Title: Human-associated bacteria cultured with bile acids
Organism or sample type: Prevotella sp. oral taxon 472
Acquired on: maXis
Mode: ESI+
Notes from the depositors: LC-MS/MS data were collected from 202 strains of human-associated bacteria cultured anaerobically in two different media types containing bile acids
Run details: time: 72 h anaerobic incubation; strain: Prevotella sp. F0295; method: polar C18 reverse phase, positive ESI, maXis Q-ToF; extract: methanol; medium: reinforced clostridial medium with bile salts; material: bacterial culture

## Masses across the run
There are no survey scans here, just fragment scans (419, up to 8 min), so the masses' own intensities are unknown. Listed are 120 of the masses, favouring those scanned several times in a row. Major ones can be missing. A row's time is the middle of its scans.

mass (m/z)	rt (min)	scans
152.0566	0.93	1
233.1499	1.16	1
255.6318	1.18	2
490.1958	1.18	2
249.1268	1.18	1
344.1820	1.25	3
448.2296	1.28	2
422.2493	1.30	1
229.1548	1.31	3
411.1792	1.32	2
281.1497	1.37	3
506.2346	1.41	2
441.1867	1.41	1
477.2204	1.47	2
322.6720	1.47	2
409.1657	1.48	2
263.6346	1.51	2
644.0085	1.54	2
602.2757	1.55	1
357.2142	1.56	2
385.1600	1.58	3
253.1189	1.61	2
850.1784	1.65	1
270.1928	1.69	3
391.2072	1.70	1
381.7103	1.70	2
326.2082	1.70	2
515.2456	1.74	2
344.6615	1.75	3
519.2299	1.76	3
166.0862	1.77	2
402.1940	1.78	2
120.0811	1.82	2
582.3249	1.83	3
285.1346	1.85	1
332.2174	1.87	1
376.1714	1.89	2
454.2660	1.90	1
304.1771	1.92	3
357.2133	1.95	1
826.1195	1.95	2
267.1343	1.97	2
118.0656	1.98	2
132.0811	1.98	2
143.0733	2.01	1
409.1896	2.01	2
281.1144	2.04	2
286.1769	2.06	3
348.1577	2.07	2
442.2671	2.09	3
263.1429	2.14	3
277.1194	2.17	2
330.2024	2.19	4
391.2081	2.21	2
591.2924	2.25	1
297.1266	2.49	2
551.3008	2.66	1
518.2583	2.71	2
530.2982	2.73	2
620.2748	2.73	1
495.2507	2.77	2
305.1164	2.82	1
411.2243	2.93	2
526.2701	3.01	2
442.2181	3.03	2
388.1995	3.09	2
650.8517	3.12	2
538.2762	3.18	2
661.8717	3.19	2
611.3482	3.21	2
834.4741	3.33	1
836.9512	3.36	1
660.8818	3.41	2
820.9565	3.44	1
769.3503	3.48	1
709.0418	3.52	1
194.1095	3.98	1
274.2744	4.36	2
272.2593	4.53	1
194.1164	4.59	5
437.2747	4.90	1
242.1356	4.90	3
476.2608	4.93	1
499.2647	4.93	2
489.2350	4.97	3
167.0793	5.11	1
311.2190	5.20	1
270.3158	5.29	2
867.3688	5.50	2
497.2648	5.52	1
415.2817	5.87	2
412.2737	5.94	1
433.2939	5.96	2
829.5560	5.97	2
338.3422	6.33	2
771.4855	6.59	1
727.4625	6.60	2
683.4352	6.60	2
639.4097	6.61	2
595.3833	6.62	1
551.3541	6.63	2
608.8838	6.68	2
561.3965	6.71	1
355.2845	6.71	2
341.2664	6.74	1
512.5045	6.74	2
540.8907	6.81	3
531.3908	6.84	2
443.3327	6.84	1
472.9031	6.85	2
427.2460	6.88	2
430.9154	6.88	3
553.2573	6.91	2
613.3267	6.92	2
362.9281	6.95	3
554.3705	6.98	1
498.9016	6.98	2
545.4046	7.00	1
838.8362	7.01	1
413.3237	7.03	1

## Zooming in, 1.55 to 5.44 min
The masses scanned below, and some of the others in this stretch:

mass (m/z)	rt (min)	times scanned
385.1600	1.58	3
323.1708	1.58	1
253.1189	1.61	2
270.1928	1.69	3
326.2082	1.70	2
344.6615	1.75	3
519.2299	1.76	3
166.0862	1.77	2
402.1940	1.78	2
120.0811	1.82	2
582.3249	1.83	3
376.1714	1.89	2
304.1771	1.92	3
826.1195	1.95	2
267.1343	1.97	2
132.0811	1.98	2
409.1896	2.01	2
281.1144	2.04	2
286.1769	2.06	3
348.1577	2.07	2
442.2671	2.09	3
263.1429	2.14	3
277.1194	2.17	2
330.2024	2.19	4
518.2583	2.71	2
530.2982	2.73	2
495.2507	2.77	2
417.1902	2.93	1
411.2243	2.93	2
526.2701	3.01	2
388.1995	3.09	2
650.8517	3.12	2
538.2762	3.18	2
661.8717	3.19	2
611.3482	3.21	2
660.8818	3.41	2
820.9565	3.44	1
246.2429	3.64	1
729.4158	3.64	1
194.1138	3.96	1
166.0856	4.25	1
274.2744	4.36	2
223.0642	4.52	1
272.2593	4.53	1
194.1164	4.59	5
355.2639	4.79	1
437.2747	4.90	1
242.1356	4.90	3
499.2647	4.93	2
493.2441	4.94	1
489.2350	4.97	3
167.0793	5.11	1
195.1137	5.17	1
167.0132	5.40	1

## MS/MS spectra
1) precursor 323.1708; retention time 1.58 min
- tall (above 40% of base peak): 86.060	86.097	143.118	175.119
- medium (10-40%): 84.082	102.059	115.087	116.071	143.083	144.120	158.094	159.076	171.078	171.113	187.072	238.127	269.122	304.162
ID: Small ions: 159.076 C6H11N2O3+, 143.118 C7H15N2O+, 116.071 C5H10NO2+, 115.087 C5H11N2O+, 86.097 C5H12N+, 86.060 C4H8NO+. Commonly read as 86.097 (leucine or isoleucine immonium), though other structures fit. No formula scored well. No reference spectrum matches.

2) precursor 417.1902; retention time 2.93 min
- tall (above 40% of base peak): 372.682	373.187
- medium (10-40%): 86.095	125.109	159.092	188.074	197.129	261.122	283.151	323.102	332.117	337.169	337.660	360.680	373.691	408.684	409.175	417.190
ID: Small ions: 159.092 C10H11N2+. Commonly read as 159.092 (tryptophan immonium), though other structures fit. No formula scored well. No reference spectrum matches.

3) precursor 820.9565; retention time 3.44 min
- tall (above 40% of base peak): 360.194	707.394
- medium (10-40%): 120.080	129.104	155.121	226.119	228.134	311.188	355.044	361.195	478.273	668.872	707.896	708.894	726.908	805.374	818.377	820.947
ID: No formula scored well. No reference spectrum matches.

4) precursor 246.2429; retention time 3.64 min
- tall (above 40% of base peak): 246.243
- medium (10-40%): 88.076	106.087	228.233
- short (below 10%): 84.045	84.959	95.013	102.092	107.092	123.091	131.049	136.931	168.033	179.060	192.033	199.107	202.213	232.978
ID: The ion is C14H32NO2+. This scan alone may not settle the call.

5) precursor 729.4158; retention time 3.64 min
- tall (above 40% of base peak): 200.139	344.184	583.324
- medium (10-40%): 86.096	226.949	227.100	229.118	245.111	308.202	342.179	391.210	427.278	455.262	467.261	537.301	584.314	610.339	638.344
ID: Small ions: 86.096 C5H12N+. Commonly read as 86.096 (leucine or isoleucine immonium), though other structures fit. No formula scored well. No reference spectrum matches.

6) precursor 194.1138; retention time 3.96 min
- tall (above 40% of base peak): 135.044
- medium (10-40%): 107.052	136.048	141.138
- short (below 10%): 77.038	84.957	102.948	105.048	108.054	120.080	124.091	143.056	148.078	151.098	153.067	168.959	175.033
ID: No formula scored well. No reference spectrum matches.

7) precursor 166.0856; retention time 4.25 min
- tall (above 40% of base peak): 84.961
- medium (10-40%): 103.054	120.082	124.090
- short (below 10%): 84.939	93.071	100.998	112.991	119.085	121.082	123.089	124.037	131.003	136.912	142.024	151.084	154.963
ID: Tentative composition C9H12NO2+. This scan alone may not settle the call. Some main peaks are unassigned, so the spectrum may be mixed.

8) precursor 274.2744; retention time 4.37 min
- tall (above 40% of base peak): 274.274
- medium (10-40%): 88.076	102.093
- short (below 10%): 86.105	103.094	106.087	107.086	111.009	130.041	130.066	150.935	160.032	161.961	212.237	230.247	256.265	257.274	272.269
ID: Tentatively Lauryldiethanolamine, CCCCCCCCCCCCN(CCO)CCO or a related isomer (C16H35NO2, [M+H]+).
Annotated peaks: 256.265 C16H34NO+ (loss of H2O) | 230.247 C14H32NO+ (loss of C2H4O) | 212.237 C14H30N+ (loss of C2H6O2) | 107.086 C8H11+ | 106.087 C4H12NO2+ (loss of C12H24) | 88.076 C4H10NO+ (loss of C12H26O)

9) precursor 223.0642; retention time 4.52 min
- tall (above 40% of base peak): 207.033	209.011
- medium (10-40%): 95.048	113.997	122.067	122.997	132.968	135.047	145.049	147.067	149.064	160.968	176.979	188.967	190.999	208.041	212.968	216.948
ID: Tentative composition C9H19S3+. This scan alone may not settle the call. Some main peaks are unassigned, so the spectrum may be mixed.

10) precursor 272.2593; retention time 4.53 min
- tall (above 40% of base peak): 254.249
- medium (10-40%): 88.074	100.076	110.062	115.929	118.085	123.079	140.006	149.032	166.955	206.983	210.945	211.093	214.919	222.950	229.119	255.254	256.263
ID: The ion is C16H34NO2+.

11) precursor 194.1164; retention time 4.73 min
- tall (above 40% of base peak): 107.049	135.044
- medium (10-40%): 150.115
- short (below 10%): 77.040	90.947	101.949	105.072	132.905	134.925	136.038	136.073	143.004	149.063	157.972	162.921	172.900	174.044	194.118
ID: The ion is C11H16NO2+. This scan alone may not settle the call.
Ranked candidates for C11H16NO2 [M]+: (4-carboxyphenyl)methyl-trimethylazanium, C[N+](C)(C)Cc1ccc(C(=O)O)cc1: 0.24 | none of these: 0.76
Annotated peaks: 194.118 precursor | 135.044 C8H7O2+ (loss of C3H9N) | 107.049 C7H7O+ (loss of C4H9NO) | 77.040 C6H5+ (loss of C5H11NO2)

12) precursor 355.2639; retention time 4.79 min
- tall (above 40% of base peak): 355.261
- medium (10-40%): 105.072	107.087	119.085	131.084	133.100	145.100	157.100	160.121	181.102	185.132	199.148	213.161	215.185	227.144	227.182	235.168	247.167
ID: The ion is C24H35O2+.

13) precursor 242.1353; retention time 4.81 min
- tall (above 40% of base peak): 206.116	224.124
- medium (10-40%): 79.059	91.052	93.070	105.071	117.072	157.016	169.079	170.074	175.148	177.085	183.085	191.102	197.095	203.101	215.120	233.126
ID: Neutral losses: H2O to 224.124. No formula scored well. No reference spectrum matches.

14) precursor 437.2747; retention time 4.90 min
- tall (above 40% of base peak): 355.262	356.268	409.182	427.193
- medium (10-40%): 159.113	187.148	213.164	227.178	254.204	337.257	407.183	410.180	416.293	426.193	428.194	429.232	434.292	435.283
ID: Tentative composition C25H41O4S+. This scan alone may not settle the call. Some main peaks are unassigned, so the spectrum may be mixed.

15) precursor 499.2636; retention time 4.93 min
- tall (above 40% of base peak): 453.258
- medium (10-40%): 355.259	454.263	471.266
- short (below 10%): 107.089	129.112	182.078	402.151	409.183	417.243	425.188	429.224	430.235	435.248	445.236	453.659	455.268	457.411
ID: Tentative composition C27H40NaO7+. This scan alone may not settle the call.

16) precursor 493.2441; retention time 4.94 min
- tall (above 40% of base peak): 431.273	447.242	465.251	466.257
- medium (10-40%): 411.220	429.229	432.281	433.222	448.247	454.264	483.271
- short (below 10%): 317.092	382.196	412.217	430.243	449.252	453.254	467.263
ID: Tentative composition C27H33N4O5+. This scan alone may not settle the call.

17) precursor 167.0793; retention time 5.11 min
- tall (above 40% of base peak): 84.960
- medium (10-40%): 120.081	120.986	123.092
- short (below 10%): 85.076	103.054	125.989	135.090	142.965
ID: Small ions: 85.076 C4H9N2+. No formula scored well. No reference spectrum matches.

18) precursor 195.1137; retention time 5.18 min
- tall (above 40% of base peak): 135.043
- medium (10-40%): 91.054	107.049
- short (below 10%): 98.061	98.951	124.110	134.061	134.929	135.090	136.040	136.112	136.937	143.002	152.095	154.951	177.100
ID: Tentative composition C10H15N2O2+.
Annotated peaks: 136.112 C9H14N+ (loss of CHNO2) | 136.040 C7H6NO2+ (loss of C3H9N) | 135.043 C8H7O2+ (loss of C2H8N2) | 107.049 C7H7O+ (loss of C3H8N2O) | 98.061 C5H8NO+ (loss of C5H7NO) | 91.054 C7H7+ (loss of C3H8N2O2)

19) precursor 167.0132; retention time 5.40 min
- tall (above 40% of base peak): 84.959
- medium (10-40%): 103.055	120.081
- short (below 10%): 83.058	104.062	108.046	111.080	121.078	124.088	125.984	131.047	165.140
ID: Reads as inorganic or metal-containing ion. This scan alone may not settle the call.

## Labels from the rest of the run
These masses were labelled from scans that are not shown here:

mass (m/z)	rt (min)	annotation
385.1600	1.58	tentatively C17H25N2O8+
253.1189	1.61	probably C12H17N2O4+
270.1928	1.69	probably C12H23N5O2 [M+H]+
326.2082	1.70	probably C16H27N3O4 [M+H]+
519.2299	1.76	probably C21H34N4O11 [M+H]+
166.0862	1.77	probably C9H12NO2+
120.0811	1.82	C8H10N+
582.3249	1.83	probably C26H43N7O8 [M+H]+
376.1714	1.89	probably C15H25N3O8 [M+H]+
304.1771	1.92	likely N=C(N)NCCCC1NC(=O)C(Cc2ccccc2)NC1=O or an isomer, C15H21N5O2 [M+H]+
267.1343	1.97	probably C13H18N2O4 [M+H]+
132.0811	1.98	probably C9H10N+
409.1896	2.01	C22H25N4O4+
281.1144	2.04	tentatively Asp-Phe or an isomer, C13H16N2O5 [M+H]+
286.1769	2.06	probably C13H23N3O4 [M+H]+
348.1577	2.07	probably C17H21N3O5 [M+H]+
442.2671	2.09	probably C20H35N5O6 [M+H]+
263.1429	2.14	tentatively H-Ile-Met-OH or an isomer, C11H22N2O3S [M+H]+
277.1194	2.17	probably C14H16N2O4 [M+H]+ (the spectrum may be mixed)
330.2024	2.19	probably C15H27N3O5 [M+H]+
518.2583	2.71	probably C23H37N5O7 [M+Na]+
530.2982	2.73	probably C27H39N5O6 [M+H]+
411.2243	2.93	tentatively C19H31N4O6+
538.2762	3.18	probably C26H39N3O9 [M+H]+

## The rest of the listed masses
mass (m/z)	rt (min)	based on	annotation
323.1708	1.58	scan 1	not assigned
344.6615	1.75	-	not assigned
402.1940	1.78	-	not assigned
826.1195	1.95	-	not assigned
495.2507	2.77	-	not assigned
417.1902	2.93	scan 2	not assigned
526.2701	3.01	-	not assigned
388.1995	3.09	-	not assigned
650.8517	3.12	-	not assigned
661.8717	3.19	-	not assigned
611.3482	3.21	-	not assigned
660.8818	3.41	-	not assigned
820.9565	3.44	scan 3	not assigned
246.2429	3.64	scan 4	probably C14H32NO2+
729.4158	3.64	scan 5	not assigned
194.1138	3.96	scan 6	not assigned
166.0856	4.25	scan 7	tentatively C9H12NO2+ (the spectrum may be mixed)
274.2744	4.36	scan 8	tentatively Lauryldiethanolamine or an isomer, C16H35NO2 [M+H]+, usually a lab contaminant
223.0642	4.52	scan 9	tentatively C9H19S3+ (the spectrum may be mixed)
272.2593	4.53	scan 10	probably C16H34NO2+
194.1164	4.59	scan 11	probably C11H16NO2+
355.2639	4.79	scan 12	probably C24H35O2+
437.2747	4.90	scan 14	tentatively C25H41O4S+ (the spectrum may be mixed)
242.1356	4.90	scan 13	not assigned
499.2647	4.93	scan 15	tentatively C27H40NaO7+
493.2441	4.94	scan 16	tentatively C27H33N4O5+
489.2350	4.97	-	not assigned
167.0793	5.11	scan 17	not assigned
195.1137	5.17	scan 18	tentatively C10H15N2O2+
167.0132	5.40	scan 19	probably an inorganic or metal-containing ion